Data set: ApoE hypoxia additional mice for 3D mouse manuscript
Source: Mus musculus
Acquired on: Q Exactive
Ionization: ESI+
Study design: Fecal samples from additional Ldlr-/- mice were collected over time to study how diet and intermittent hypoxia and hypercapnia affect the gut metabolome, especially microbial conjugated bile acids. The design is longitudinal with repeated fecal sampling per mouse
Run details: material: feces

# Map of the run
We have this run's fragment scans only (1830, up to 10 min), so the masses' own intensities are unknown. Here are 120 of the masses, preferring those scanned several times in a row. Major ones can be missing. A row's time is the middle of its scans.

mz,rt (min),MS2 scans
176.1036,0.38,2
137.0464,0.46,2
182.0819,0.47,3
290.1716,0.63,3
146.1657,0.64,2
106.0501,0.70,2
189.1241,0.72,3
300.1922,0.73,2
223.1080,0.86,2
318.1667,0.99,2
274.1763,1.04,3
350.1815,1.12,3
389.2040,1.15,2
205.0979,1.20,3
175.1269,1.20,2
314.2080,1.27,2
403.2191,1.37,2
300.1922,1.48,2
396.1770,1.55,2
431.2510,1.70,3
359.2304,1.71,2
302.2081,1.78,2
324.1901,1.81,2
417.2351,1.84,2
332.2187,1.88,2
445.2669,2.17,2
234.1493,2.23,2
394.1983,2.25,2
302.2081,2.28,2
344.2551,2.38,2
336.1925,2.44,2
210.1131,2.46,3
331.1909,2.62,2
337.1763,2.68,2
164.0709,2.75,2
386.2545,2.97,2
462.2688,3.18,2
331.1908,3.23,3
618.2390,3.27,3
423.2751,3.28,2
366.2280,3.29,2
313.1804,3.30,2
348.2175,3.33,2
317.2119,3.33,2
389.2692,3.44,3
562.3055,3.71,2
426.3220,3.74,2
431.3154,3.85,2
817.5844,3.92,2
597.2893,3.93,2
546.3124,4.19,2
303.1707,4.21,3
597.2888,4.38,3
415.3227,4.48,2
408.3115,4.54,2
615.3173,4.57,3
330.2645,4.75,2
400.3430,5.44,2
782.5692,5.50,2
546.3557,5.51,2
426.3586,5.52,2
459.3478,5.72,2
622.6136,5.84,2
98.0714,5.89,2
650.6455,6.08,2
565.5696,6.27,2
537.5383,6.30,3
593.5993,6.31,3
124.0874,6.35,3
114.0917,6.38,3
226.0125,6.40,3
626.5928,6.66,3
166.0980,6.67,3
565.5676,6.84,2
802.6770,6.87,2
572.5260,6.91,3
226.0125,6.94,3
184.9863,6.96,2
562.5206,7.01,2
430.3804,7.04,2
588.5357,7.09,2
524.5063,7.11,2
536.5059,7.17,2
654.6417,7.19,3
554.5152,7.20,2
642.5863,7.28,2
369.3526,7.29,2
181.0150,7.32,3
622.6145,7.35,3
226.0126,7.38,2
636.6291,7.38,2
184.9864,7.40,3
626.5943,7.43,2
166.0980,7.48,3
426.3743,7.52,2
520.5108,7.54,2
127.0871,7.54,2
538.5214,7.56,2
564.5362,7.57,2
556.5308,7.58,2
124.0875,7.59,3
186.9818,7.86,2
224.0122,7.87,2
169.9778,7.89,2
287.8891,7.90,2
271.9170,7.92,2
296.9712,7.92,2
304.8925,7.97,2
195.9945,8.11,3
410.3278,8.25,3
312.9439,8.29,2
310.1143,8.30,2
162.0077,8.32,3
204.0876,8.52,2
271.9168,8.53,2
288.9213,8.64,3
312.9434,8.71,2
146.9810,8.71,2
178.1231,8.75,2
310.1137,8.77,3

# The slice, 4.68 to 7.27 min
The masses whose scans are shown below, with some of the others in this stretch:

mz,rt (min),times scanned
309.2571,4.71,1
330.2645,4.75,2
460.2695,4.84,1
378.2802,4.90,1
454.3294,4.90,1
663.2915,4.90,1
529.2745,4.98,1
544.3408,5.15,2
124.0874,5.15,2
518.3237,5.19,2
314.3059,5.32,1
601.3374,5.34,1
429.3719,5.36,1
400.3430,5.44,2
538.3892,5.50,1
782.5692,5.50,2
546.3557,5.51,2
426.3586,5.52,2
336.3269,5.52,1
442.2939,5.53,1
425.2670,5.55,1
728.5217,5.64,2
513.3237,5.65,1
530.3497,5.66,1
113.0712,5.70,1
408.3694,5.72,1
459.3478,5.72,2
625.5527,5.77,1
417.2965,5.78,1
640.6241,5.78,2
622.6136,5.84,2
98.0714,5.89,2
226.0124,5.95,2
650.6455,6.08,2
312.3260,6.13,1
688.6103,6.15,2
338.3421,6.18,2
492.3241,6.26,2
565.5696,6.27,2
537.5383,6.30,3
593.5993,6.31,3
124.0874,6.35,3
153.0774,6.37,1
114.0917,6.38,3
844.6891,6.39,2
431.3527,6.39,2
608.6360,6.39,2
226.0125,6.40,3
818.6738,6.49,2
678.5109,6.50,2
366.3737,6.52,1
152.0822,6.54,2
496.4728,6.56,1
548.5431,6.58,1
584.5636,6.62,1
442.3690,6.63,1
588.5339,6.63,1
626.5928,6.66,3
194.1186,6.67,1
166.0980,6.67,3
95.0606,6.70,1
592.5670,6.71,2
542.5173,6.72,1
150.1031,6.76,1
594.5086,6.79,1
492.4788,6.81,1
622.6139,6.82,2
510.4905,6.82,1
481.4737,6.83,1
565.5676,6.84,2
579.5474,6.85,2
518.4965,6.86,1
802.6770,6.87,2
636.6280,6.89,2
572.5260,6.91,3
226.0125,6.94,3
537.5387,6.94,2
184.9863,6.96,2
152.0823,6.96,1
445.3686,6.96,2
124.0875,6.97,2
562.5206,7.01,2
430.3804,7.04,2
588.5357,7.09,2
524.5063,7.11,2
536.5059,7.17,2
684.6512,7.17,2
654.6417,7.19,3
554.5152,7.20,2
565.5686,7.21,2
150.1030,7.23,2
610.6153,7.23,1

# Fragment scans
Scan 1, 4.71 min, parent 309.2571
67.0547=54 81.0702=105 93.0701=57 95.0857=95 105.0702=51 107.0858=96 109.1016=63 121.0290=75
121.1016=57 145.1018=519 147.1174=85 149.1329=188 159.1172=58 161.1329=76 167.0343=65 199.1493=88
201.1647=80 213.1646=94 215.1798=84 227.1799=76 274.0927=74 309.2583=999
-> Ion formula probably C23H33+.
Peak formulas, by exact mass: 67.0547 = C5H7+; 81.0702 = C6H9+; 93.0701 = C7H9+; 95.0857 = C7H11+; 105.0702 = C8H9+; 107.0858 = C8H11+; 109.1016 = C8H13+; 121.1016 = C9H13+; 145.1018 = C11H13+; 147.1174 = C11H15+; 149.1329 = C11H17+; 159.1172 = C12H15+; 161.1329 = C12H17+; 199.1493 = C15H19+; 201.1647 = C15H21+; 213.1646 = C16H21+ (loss of C7H12); 215.1798 = C16H23+ (loss of C7H10); 227.1799 = C17H23+ (loss of C6H10); 309.2583 = precursor

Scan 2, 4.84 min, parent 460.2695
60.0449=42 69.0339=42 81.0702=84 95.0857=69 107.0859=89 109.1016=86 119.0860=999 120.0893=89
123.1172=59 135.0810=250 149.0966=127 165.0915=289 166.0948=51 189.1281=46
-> Candidate ion formulas, none certain: C26H38NO6+, score 0.73. Under C26H38NO6+: peaks explained: 189.1281 C13H17O+, 165.0915 C10H13O2+, 149.0966 C10H13O+, 135.0810 C9H11O+, 123.1172 C9H15+, 119.0860 C9H11+, 109.1016 C8H13+, 107.0859 C8H11+, 95.0857 C7H11+, 81.0702 C6H9+, 69.0339 C4H5O+, 60.0449 C2H6NO+. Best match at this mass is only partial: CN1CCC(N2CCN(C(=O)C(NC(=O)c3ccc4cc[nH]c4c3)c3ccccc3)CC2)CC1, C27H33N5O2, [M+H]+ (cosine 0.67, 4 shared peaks).

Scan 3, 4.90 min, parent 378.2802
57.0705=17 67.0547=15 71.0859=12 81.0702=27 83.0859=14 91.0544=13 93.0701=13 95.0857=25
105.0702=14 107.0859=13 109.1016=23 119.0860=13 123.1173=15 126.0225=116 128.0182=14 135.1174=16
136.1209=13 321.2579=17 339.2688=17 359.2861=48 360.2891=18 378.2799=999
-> Low-mass fragments fit 135.1174 C10H15+, 123.1173 C9H15+, 119.0860 C9H11+, 109.1016 C8H13+, 107.0859 C8H11+, 105.0702 C8H9+, 95.0857 C7H11+, 93.0701 C7H9+, 91.0544 C7H7+, 83.0859 C6H11+, 81.0702 C6H9+, 71.0859 C5H11+, 67.0547 C5H7+, 57.0705 C4H9+. No formula scored well. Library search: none.

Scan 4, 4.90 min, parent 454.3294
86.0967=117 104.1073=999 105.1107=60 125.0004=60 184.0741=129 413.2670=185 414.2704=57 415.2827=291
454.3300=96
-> Probably LPC O-14:0, C22H48NO6P, as [M+H]+.
Peak formulas, by exact mass: 86.0967 = C5H12N+; 104.1073 = C5H14NO+; 125.0004 = C2H6O4P+; 184.0741 = C5H15NO4P+; 454.3300 = precursor

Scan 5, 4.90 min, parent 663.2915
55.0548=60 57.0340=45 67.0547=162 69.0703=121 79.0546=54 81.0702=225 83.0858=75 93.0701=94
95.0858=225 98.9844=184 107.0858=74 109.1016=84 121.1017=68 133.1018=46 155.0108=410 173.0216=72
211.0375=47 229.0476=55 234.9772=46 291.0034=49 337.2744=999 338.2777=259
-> Low-mass fragments fit 121.1017 C9H13+, 109.1016 C8H13+, 107.0858 C8H11+, 95.0858 C7H11+, 93.0701 C7H9+, 83.0858 C6H11+, 81.0702 C6H9+, 79.0546 C6H7+, 69.0703 C5H9+, 67.0547 C5H7+, 55.0548 C4H7+. No formula scored well. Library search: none.

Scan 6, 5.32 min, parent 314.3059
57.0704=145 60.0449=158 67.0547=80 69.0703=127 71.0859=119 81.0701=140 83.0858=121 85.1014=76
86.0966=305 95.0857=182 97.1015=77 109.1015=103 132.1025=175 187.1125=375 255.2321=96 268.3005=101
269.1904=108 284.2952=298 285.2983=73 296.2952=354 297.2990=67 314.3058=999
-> Ion formula probably C19H40NO2+.
Peak formulas, by exact mass: 57.0704 = C4H9+; 60.0449 = C2H6NO+; 67.0547 = C5H7+; 69.0703 = C5H9+; 71.0859 = C5H11+; 81.0701 = C6H9+; 83.0858 = C6H11+; 85.1014 = C6H13+; 86.0966 = C5H12N+; 95.0857 = C7H11+; 97.1015 = C7H13+; 109.1015 = C8H13+; 132.1025 = C6H14NO2+; 255.2321 = C16H31O2+ (loss of C3H9N); 268.3005 = C18H38N+ (loss of CH2O2); 284.2952 = C18H38NO+ (loss of CH2O); 296.2952 = C19H38NO+ (loss of H2O); 314.3058 = precursor

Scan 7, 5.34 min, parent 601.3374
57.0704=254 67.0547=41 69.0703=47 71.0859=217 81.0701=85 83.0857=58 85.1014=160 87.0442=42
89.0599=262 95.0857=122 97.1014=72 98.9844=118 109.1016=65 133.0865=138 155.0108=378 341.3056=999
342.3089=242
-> Probably LPI 18:0, C27H53O12P, as [M+H]+.
Peak formulas, by exact mass: 57.0704 = C4H9+; 67.0547 = C5H7+; 69.0703 = C5H9+; 71.0859 = C5H11+; 81.0701 = C6H9+; 83.0857 = C6H11+; 85.1014 = C6H13+; 87.0442 = C4H7O2+; 89.0599 = C4H9O2+; 95.0857 = C7H11+; 97.1014 = C7H13+; 98.9844 = H4O4P+; 109.1016 = C8H13+; 133.0865 = C6H13O3+; 155.0108 = C3H8O5P+; 341.3056 = C21H41O3+

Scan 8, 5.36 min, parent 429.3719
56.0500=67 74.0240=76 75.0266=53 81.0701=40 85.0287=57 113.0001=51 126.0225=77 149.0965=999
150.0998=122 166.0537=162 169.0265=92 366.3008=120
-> Ion formula probably C29H49O2+. This scan alone may not settle the call.
Peak formulas, by exact mass: 81.0701 = C6H9+; 85.0287 = C4H5O2+; 149.0965 = C10H13O+

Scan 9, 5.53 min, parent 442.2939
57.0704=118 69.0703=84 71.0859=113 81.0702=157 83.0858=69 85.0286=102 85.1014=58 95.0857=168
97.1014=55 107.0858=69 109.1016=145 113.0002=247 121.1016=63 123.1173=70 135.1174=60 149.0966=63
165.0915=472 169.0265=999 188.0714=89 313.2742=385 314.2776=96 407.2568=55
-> Tentatively CCCCCCCCCCCCCCCC(=O)OCC(O)COP(=O)(O)OC or a related isomer (C20H41O7P, [M+NH4]+).
Peak formulas, by exact mass: 57.0704 = C4H9+; 69.0703 = C5H9+; 71.0859 = C5H11+; 81.0702 = C6H9+; 83.0858 = C6H11+; 85.0286 = C4H5O2+; 85.1014 = C6H13+; 95.0857 = C7H11+; 97.1014 = C7H13+; 107.0858 = C8H11+; 109.1016 = C8H13+; 113.0002 = CH6O4P+; 121.1016 = C9H13+; 123.1173 = C9H15+; 135.1174 = C10H15+; 149.0966 = C10H13O+; 165.0915 = C10H13O2+; 169.0265 = C4H10O5P+; 313.2742 = C19H37O3+; 407.2568 = C20H40O6P+ (loss of H2O + NH3)

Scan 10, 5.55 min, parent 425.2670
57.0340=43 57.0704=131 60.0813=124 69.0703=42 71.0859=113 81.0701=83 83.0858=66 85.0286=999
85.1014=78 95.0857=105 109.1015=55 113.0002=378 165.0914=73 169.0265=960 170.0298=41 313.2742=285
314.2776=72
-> Elutes with scan 9, and the two masses fit one molecule, C20H41O7P, as [M+NH4]+ there and [M+H]+ here. That would make the ion C20H42O7P+.
Chance of each structure for C20H41O7P [M+H]+: CCCCCCCCCCCCCCCC(=O)OCC(O)COP(=O)(O)OC 47%; none of these 53%
Peak formulas, by exact mass: 57.0340 = C3H5O+; 57.0704 = C4H9+; 69.0703 = C5H9+; 71.0859 = C5H11+; 81.0701 = C6H9+; 83.0858 = C6H11+; 85.0286 = C4H5O2+; 85.1014 = C6H13+; 95.0857 = C7H11+; 109.1015 = C8H13+; 113.0002 = CH6O4P+; 165.0914 = C10H13O2+; 169.0265 = C4H10O5P+; 313.2742 = C19H37O3+

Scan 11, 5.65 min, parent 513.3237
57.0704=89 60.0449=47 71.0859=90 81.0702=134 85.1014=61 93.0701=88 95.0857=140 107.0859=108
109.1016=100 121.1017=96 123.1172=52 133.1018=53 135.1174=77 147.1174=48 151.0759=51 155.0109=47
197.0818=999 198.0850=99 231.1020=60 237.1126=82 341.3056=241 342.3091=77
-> Ion formula probably C31H45O6+. This ion alone may not settle the call.
Peak formulas, by exact mass: 57.0704 = C4H9+; 71.0859 = C5H11+; 81.0702 = C6H9+; 85.1014 = C6H13+; 93.0701 = C7H9+; 95.0857 = C7H11+; 107.0859 = C8H11+; 109.1016 = C8H13+; 121.1017 = C9H13+; 123.1172 = C9H15+; 133.1018 = C10H13+; 135.1174 = C10H15+; 147.1174 = C11H15+; 151.0759 = C9H11O2+; 197.0818 = C10H13O4+; 231.1020 = C14H15O3+; 237.1126 = C13H17O4+

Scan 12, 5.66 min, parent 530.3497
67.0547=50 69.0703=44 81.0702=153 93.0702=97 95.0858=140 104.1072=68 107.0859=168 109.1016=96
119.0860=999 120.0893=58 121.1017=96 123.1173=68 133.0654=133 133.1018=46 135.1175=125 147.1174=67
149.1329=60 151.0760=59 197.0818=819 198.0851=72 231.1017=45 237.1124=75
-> Ion formula probably C31H48NO6+.
Peak formulas, by exact mass: 67.0547 = C5H7+; 69.0703 = C5H9+; 81.0702 = C6H9+; 93.0702 = C7H9+; 95.0858 = C7H11+; 107.0859 = C8H11+; 109.1016 = C8H13+; 119.0860 = C9H11+; 121.1017 = C9H13+; 123.1173 = C9H15+; 133.0654 = C9H9O+; 133.1018 = C10H13+; 135.1175 = C10H15+; 147.1174 = C11H15+; 149.1329 = C11H17+; 151.0760 = C9H11O2+; 197.0818 = C10H13O4+; 231.1017 = C14H15O3+; 237.1124 = C13H17O4+

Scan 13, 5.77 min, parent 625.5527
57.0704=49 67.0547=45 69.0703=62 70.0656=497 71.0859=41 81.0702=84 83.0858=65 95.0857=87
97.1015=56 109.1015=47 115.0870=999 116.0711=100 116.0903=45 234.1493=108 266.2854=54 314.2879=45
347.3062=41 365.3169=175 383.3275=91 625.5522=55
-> C37H73N2O5+; most likely C37H72N2O5 as [M+H]+. No structure assigned. Likely class: Carboxylic acids and derivatives.
Chance of each structure for C37H72N2O5 [M+H]+: Ornithine-containing lipid, CC(C)CCCCCCCCCCCC(=O)OC(CCCCCCCCCCCC(C)C)CC(=O)NC(CCCN)C(=O)O 15%; CCCCCCCCCCCCCCC(CC(=O)NC(CCCN)C(=O)O)OC(=O)CCCCCCCCCCCC(C)C (in silico) 6%; CCCCCCCCCCCCCCC(=O)OC(CCCCCCCCCCCCCC)CC(=O)NC(CCCN)C(=O)O (in silico) 3%; none of these 76%
Peak formulas, by exact mass: 57.0704 = C4H9+; 67.0547 = C5H7+; 69.0703 = C5H9+; 70.0656 = C4H8N+; 71.0859 = C5H11+; 81.0702 = C6H9+; 83.0858 = C6H11+; 95.0857 = C7H11+; 97.1015 = C7H13+; 109.1015 = C8H13+; 115.0870 = C5H11N2O+; 116.0711 = C5H10NO2+; 234.1493 = C14H20NO2+; 266.2854 = C18H36N+; 365.3169 = C22H41N2O2+; 383.3275 = C22H43N2O3+; 625.5522 = precursor

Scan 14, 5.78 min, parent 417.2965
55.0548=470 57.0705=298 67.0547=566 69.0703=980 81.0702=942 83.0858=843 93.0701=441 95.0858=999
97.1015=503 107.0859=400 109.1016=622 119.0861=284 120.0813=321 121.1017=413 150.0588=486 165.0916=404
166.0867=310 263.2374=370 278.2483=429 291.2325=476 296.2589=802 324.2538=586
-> Candidate ion formulas, none certain: C21H41N2O6+, score 0.68. If right, neutral C21H40N2O6, [M+H]+. Under C21H41N2O6+: fragment formulas: 324.2538 C19H34NO3+, 296.2589 C18H34NO2+, 291.2325 C19H31O2+, 278.2483 C18H32NO+, 263.2374 C18H31O+, 166.0867 C9H12NO2+, 165.0916 C10H13O2+, 121.1017 C9H13+, 120.0813 C8H10N+, 119.0861 C9H11+, 109.1016 C8H13+, 107.0859 C8H11+, 97.1015 C7H13+, 95.0858 C7H11+, 93.0701 C7H9+, 83.0858 C6H11+, 81.0702 C6H9+, 69.0703 C5H9+, 67.0547 C5H7+, 57.0705 C4H9+, 55.0548 C4H7+. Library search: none. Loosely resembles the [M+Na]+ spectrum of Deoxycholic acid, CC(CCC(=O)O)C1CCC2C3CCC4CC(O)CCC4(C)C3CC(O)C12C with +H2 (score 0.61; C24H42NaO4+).

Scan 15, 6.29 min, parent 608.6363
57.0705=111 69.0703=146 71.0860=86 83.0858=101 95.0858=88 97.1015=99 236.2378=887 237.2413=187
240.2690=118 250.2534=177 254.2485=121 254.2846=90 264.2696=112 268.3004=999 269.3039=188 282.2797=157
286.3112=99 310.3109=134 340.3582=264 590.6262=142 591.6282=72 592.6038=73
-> Formula C40H81NO2 ([M+H]+), rings plus double bonds: 1. No structure assigned.
Peak formulas, by exact mass: 57.0705 = C4H9+; 69.0703 = C5H9+; 71.0860 = C5H11+; 83.0858 = C6H11+; 95.0858 = C7H11+; 97.1015 = C7H13+; 236.2378 = C16H30N+; 240.2690 = C16H34N+; 250.2534 = C17H32N+; 254.2485 = C16H32NO+; 254.2846 = C17H36N+; 264.2696 = C18H34N+; 268.3004 = C18H38N+; 282.2797 = C18H36NO+; 286.3112 = C18H40NO+; 310.3109 = C20H40NO+; 340.3582 = C22H46NO+; 590.6262 = C40H80NO+ (loss of H2O); 592.6038 = C39H78NO2+ (loss of CH4)

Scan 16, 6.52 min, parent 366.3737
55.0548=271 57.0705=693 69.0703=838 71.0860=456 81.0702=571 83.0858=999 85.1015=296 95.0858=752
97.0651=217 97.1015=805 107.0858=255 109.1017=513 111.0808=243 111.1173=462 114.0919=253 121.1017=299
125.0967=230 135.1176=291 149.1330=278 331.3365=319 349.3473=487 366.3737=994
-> C24H48NO+; most likely C24H47NO as [M+H]+. No structure assigned. Likely class: Fatty Acyls.
Peak formulas, by exact mass: 55.0548 = C4H7+; 57.0705 = C4H9+; 69.0703 = C5H9+; 71.0860 = C5H11+; 81.0702 = C6H9+; 83.0858 = C6H11+; 85.1015 = C6H13+; 95.0858 = C7H11+; 97.0651 = C6H9O+; 97.1015 = C7H13+; 107.0858 = C8H11+; 109.1017 = C8H13+; 111.0808 = C7H11O+; 111.1173 = C8H15+; 114.0919 = C6H12NO+; 121.1017 = C9H13+; 125.0967 = C8H13O+; 135.1176 = C10H15+; 149.1330 = C11H17+; 331.3365 = C24H43+ (loss of H2O + NH3); 349.3473 = C24H45O+ (loss of NH3); 366.3737 = precursor

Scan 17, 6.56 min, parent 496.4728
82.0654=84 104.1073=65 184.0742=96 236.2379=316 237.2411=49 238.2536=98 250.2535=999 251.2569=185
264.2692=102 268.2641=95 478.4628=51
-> C31H62NO3+; most likely C31H61NO3 as [M+H]+. No structure assigned. Likely class: Sphingolipids.
Peak formulas, by exact mass: 82.0654 = C5H8N+; 104.1073 = C5H14NO+; 236.2379 = C16H30N+; 238.2536 = C16H32N+; 250.2535 = C17H32N+; 264.2692 = C18H34N+; 268.2641 = C17H34NO+; 478.4628 = C31H60NO2+ (loss of H2O)

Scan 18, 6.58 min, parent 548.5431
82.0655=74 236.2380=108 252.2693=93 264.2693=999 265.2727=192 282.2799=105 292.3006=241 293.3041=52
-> Composition C36H70NO2+; not identified further.
Peak formulas, by exact mass: 82.0655 = C5H8N+; 236.2380 = C16H30N+; 252.2693 = C17H34N+; 264.2693 = C18H34N+; 282.2799 = C18H36NO+; 292.3006 = C20H38N+

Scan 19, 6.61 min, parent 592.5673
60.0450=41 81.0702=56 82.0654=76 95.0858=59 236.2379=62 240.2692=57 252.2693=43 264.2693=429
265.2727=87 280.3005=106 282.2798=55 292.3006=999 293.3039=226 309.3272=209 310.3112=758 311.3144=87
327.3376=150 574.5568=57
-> Lipid: Cer 38:2;O2 (C38H73NO3, [M+H]+). Only the total of carbons and double bonds is known.
Peak formulas, by exact mass: 60.0450 = C2H6NO+; 81.0702 = C6H9+; 82.0654 = C5H8N+; 95.0858 = C7H11+; 236.2379 = C16H30N+; 240.2692 = C16H34N+; 252.2693 = C17H34N+; 264.2693 = C18H34N+; 280.3005 = C19H38N+; 282.2798 = C18H36NO+; 292.3006 = C20H38N+; 310.3112 = C20H40NO+; 574.5568 = C38H72NO2+ (loss of H2O)

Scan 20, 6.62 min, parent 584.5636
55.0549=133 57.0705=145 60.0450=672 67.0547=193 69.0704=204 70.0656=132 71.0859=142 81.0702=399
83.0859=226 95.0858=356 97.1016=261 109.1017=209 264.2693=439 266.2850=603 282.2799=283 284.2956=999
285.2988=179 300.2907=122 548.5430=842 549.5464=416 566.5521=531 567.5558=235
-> C36H74NO4+; most likely C36H73NO4 as [M+H]+. No structure assigned. Likely class: Sphingolipids.
Peak formulas, by exact mass: 55.0549 = C4H7+; 57.0705 = C4H9+; 60.0450 = C2H6NO+; 67.0547 = C5H7+; 69.0704 = C5H9+; 70.0656 = C4H8N+; 71.0859 = C5H11+; 81.0702 = C6H9+; 83.0859 = C6H11+; 95.0858 = C7H11+; 97.1016 = C7H13+; 109.1017 = C8H13+; 264.2693 = C18H34N+; 266.2850 = C18H36N+; 282.2799 = C18H36NO+; 284.2956 = C18H38NO+; 300.2907 = C18H38NO2+; 548.5430 = C36H70NO2+ (loss of 2 H2O); 566.5521 = C36H72NO3+ (loss of H2O)

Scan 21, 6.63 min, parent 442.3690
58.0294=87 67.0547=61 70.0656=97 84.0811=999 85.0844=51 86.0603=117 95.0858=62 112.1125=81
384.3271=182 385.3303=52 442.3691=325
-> C29H48NO2+; most likely C29H47NO2 as [M+H]+. No structure assigned.
Chance of each structure for C29H47NO2 [M+H]+: COC1CCC2(C)C(CCC3C4CCC5(CC(C)=C4CC32)OC2CC(C)CNC2C5C)C1 15%; CC(CC1CCCCN(C)C1=O)C1CCC2C3CC=C4CC(O)CCC4(C)C3CCC12C 10%; CCN1CCCC(CC(C)C2CCC3C4CC=C5CC(O)CCC5(C)C4CCC23C)C1=O 6%; CC1=C2CC3C(CCC4CC(C)CCC43C)C2CCC2(C1)OC1CC(C)CN(O)C1C2C 4%; CC(=O)OC1CCC2(C)C(=CCC3C2CCC2(C)C(C(C)C4CCC(C)CN4)CCC32)C1 (in silico) 3%; none of these 62%
Peak formulas, by exact mass: 58.0294 = C2H4NO+; 67.0547 = C5H7+; 70.0656 = C4H8N+; 84.0811 = C5H10N+; 86.0603 = C4H8NO+; 95.0858 = C7H11+; 112.1125 = C7H14N+; 384.3271 = C26H42NO+ (loss of C3H6O); 442.3691 = precursor

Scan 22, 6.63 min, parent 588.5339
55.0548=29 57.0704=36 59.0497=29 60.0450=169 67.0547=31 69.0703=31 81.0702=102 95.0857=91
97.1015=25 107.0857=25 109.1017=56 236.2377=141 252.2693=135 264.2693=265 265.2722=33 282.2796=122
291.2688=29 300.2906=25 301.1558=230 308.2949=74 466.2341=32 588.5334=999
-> A weak lead: Cer 36:1;O2, C36H71NO3, [M+Na]+. This ion alone may not settle the call.
Peak formulas, by exact mass: 55.0548 = C4H7+; 57.0704 = C4H9+; 59.0497 = C3H7O+; 60.0450 = C2H6NO+; 67.0547 = C5H7+; 69.0703 = C5H9+; 81.0702 = C6H9+; 95.0857 = C7H11+; 97.1015 = C7H13+; 107.0857 = C8H11+; 109.1017 = C8H13+; 236.2377 = C16H30N+; 252.2693 = C17H34N+; 264.2693 = C18H34N+; 282.2796 = C18H36NO+; 291.2688 = C20H35O+; 300.2906 = C18H38NO2+; 308.2949 = C20H38NO+; 588.5334 = precursor

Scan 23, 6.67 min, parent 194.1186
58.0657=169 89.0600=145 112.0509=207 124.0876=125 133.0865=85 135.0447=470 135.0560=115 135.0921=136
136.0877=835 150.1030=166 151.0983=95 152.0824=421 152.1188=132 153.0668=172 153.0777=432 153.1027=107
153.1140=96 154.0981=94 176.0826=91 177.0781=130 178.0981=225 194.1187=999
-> Neutral losses: C3H9N to 135.0447. Low-mass fragments fit 154.0981 C7H12N3O+, 153.1140 C7H13N4+, 153.1027 C8H13N2O+, 153.0777 C6H9N4O+, 152.1188 C8H14N3+, 152.0824 C7H10N3O+, 151.0983 C7H11N4+, 150.1030 C8H12N3+, 135.0921 C8H11N2+, 124.0876 C6H10N3+, 89.0600 C4H9O2+, 58.0657 C3H8N+. Possible markers: 89.0600 (polyethylene glycol unit). No formula scored well. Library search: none.

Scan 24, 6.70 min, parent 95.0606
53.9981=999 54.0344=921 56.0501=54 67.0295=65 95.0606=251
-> Composition C5H7N2+; not identified further.

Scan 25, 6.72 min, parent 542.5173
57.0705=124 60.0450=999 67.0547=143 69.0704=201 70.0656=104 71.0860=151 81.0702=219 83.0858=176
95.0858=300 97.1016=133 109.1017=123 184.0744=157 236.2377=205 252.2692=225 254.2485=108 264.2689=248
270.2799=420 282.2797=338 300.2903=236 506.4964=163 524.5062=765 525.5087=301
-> C33H68NO4+; most likely C33H67NO4 as [M+H]+. No structure assigned.
Peak formulas, by exact mass: 57.0705 = C4H9+; 60.0450 = C2H6NO+; 67.0547 = C5H7+; 69.0704 = C5H9+; 70.0656 = C4H8N+; 71.0860 = C5H11+; 81.0702 = C6H9+; 83.0858 = C6H11+; 95.0858 = C7H11+; 97.1016 = C7H13+; 109.1017 = C8H13+; 236.2377 = C16H30N+; 252.2692 = C17H34N+; 254.2485 = C16H32NO+; 264.2689 = C18H34N+; 270.2799 = C17H36NO+; 282.2797 = C18H36NO+; 300.2903 = C18H38NO2+; 506.4964 = C33H64NO2+ (loss of 2 H2O); 524.5062 = C33H66NO3+ (loss of H2O)

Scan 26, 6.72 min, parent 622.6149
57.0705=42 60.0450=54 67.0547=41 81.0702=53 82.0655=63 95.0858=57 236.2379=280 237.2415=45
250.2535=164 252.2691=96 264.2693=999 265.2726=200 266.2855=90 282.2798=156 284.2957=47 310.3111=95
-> The fragments point to ceramide: Cer 18:1;O2/22:0, C40H79NO3, [M+H]+.
Peak formulas, by exact mass: 57.0705 = C4H9+; 60.0450 = C2H6NO+; 67.0547 = C5H7+; 81.0702 = C6H9+; 82.0655 = C5H8N+; 95.0858 = C7H11+; 236.2379 = C16H30N+; 250.2535 = C17H32N+; 252.2691 = C17H34N+; 264.2693 = C18H34N+; 266.2855 = C18H36N+; 282.2798 = C18H36NO+; 284.2957 = C18H38NO+; 310.3111 = C20H40NO+

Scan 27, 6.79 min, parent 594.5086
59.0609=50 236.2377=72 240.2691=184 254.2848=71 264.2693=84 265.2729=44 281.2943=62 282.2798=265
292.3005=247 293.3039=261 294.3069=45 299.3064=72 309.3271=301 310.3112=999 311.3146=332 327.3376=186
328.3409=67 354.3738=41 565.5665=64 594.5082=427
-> Lipid Cer 34:0;O4 (C34H69NO5, [M+Na]+); chains and positions are not fixed. This ion alone may not settle the call.
Peak formulas, by exact mass: 236.2377 = C16H30N+; 240.2691 = C16H34N+; 254.2848 = C17H36N+; 264.2693 = C18H34N+; 282.2798 = C18H36NO+; 292.3005 = C20H38N+; 310.3112 = C20H40NO+; 354.3738 = C23H48NO+; 594.5082 = precursor

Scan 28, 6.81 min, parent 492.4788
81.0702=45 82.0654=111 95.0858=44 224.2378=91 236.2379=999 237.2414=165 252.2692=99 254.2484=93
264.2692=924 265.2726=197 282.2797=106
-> Level 3: Cer 32:1;O2 | C32H63NO3 | [M+H-H2O]+.
Peak formulas, by exact mass: 81.0702 = C6H9+; 82.0654 = C5H8N+; 95.0858 = C7H11+; 224.2378 = C15H30N+; 236.2379 = C16H30N+; 252.2692 = C17H34N+; 254.2484 = C16H32NO+; 264.2692 = C18H34N+; 282.2797 = C18H36NO+

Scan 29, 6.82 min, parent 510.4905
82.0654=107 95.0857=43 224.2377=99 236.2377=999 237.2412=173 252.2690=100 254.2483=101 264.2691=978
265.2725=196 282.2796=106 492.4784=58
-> Appears at about the same time as scan 28, and the two masses fit one molecule, C32H63NO3, as [M+H-H2O]+ there and [M+H]+ here. ceramide; Cer 32:1;O2; C32H63NO3; [M+H]+.
Peak formulas, by exact mass: 82.0654 = C5H8N+; 95.0857 = C7H11+; 224.2377 = C15H30N+; 236.2377 = C16H30N+; 252.2690 = C17H34N+; 254.2483 = C16H32NO+; 264.2691 = C18H34N+; 282.2796 = C18H36NO+; 492.4784 = C32H62NO2+ (loss of H2O)

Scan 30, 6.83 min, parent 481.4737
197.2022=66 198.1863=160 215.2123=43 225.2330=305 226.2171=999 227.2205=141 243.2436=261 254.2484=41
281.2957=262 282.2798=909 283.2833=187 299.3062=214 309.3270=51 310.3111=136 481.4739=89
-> C30H61N2O2+; most likely C30H60N2O2 as [M+H]+. No structure assigned.
Chance of each structure for C30H60N2O2 [M+H]+: CCCCCCCCCCCCCCCC(=O)NCCNC(=O)CCCCCCCCCCC (in silico) 18%; none of these 82%
Peak formulas, by exact mass: 197.2022 = C12H25N2+; 198.1863 = C12H24NO+; 215.2123 = C12H27N2O+; 225.2330 = C14H29N2+; 226.2171 = C14H28NO+; 243.2436 = C14H31N2O+; 254.2484 = C16H32NO+; 281.2957 = C18H37N2+; 282.2798 = C18H36NO+; 299.3062 = C18H39N2O+; 309.3270 = C20H41N2+; 310.3111 = C20H40NO+; 481.4739 = precursor

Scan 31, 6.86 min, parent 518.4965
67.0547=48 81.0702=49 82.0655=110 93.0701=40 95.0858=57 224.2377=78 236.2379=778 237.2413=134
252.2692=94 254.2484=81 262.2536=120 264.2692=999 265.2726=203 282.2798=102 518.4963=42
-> Level 3: Cer 34:2;O2 | C34H65NO3 | [M+H-H2O]+.
Peak formulas, by exact mass: 67.0547 = C5H7+; 81.0702 = C6H9+; 82.0655 = C5H8N+; 93.0701 = C7H9+; 95.0858 = C7H11+; 224.2377 = C15H30N+; 236.2379 = C16H30N+; 252.2692 = C17H34N+; 254.2484 = C16H32NO+; 262.2536 = C18H32N+; 264.2692 = C18H34N+; 282.2798 = C18H36NO+; 518.4963 = precursor

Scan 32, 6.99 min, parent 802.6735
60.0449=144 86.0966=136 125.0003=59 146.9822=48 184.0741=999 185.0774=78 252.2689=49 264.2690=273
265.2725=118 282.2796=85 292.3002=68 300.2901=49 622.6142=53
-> Low-mass fragments fit 86.0966 C5H12N+, 60.0449 C2H6NO+. No formula scored well. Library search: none.

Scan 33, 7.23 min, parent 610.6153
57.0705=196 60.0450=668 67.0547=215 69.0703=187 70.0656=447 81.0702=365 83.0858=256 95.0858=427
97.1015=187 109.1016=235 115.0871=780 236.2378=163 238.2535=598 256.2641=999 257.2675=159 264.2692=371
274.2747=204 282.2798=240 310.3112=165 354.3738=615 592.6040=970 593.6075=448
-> A weak lead: Cer 39:0;O2, C39H79NO3, [M+H]+.
Peak formulas, by exact mass: 57.0705 = C4H9+; 60.0450 = C2H6NO+; 67.0547 = C5H7+; 69.0703 = C5H9+; 70.0656 = C4H8N+; 81.0702 = C6H9+; 83.0858 = C6H11+; 95.0858 = C7H11+; 97.1015 = C7H13+; 109.1016 = C8H13+; 236.2378 = C16H30N+; 238.2535 = C16H32N+; 256.2641 = C16H34NO+; 264.2692 = C18H34N+; 274.2747 = C16H36NO2+; 282.2798 = C18H36NO+; 310.3112 = C20H40NO+; 354.3738 = C23H48NO+; 592.6040 = C39H78NO2+ (loss of H2O)

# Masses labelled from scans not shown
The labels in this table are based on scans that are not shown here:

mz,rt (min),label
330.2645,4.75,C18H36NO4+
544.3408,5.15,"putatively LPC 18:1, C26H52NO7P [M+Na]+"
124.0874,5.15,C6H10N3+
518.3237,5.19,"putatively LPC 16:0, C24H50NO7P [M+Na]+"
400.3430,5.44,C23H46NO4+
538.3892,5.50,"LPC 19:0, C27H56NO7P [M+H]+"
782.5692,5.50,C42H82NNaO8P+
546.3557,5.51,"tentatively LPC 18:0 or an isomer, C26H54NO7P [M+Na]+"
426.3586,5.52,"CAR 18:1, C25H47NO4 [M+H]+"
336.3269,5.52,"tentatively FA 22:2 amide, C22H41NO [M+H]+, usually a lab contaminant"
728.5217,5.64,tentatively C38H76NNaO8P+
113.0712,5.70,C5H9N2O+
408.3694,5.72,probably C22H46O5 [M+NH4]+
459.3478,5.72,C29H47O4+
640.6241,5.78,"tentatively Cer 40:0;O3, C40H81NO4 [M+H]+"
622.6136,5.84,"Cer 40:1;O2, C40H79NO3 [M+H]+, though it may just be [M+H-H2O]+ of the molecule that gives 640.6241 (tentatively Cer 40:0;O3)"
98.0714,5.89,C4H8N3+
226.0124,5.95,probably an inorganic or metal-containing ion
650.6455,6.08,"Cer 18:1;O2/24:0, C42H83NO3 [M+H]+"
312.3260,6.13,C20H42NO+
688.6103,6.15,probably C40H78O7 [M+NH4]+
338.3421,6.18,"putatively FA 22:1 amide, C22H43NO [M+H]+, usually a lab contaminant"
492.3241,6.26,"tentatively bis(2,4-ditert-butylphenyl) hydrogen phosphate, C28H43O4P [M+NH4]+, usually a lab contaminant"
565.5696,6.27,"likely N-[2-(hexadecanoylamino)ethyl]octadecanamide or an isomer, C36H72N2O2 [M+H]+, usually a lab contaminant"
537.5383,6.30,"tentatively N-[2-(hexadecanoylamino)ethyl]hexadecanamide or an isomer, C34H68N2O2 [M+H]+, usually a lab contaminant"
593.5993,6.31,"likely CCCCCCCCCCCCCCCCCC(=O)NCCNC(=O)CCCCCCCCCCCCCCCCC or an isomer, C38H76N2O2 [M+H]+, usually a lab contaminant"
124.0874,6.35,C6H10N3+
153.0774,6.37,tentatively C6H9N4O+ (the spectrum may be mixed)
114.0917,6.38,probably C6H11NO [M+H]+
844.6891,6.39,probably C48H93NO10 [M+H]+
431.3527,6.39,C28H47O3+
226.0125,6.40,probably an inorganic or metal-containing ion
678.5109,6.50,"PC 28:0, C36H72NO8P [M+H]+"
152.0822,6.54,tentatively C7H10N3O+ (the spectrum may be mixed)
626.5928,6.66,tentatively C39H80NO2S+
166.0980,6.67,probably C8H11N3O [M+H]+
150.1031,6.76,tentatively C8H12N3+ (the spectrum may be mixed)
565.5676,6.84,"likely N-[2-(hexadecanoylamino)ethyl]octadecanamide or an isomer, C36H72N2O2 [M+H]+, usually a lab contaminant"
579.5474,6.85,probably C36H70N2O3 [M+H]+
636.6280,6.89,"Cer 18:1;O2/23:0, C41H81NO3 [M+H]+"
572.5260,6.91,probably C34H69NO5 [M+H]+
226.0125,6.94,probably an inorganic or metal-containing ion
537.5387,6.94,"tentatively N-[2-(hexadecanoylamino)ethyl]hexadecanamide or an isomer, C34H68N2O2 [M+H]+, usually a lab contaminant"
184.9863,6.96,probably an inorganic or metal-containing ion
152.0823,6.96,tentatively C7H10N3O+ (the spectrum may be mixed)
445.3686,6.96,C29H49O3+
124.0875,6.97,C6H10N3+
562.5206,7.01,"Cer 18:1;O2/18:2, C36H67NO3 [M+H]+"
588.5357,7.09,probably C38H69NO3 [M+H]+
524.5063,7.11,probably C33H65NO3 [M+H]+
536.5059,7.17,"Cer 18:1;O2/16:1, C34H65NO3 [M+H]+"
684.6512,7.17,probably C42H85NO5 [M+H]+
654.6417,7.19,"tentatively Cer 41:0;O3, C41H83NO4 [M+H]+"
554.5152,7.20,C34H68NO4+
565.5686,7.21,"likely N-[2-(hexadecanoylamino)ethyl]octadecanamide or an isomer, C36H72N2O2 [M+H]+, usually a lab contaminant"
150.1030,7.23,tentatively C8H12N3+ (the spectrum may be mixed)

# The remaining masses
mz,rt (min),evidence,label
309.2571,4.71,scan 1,tentatively C23H33+
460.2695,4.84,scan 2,unknown
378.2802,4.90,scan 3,unknown
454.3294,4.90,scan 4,"likely LPC O-14:0, C22H48NO6P [M+H]+"
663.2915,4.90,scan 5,unknown
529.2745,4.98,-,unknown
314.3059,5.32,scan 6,tentatively C19H40NO2+
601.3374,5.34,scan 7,"likely LPI 18:0, C27H53O12P [M+H]+"
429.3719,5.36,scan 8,tentatively C29H49O2+
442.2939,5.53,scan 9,"tentatively CCCCCCCCCCCCCCCC(=O)OCC(O)COP(=O)(O)OC or an isomer, C20H41O7P [M+NH4]+"
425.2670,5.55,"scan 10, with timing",probably [M+H]+ of the molecule that gives 442.2939 (tentatively CCCCCCCCCCCCCCCC(=O)OCC(O)COP(=O)(O)OC or an isomer)
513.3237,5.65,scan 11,tentatively C31H45O6+
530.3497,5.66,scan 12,tentatively C31H48NO6+
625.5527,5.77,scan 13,probably C37H72N2O5 [M+H]+
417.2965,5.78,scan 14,unknown
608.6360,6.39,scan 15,probably C40H81NO2 [M+H]+
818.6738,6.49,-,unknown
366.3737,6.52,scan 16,probably C24H47NO [M+H]+
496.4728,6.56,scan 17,probably C31H61NO3 [M+H]+
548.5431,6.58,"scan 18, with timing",probably [M+H-2H2O]+ of the molecule that gives 584.5636 (C36H73NO4)
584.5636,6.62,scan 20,probably C36H73NO4 [M+H]+
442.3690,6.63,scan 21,probably C29H47NO2 [M+H]+
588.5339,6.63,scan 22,"tentatively Cer 36:1;O2, C36H71NO3 [M+Na]+"
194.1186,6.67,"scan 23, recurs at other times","unknown (perhaps background, or a peak's tail)"
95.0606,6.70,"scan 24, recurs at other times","probably C5H7N2+ (perhaps background, or a peak's tail)"
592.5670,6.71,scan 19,"Cer 38:2;O2, C38H73NO3 [M+H]+"
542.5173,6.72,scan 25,probably C33H67NO4 [M+H]+
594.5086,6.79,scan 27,"likely Cer 34:0;O4, C34H69NO5 [M+Na]+"
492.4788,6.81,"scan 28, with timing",probably [M+H-H2O]+ of the molecule that gives 510.4905 (Cer 32:1;O2)
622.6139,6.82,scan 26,"Cer 18:1;O2/22:0, C40H79NO3 [M+H]+"
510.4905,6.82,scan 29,"Cer 32:1;O2, C32H63NO3 [M+H]+"
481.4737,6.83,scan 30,probably C30H60N2O2 [M+H]+
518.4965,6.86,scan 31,"Cer 34:2;O2, C34H65NO3 [M+H-H2O]+"
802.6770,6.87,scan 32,unknown
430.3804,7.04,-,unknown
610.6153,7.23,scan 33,"tentatively Cer 39:0;O2, C39H79NO3 [M+H]+"

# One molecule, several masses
- At 5.53 min, 2 masses probably come from one molecule, tentatively CCCCCCCCCCCCCCCC(=O)OCC(O)COP(=O)(O)OC or an isomer (C20H41O7P): 442.2939 [M+NH4]+ and 425.2670 [M+H]+.
- At 6.62 min, 2 masses probably come from one molecule, C36H73NO4: 584.5636 [M+H]+ and 548.5431 [M+H-2H2O]+.
- At 6.82 min, 2 masses probably come from one molecule, Cer 32:1;O2 (C32H63NO3): 510.4905 [M+H]+ and 492.4788 [M+H-H2O]+.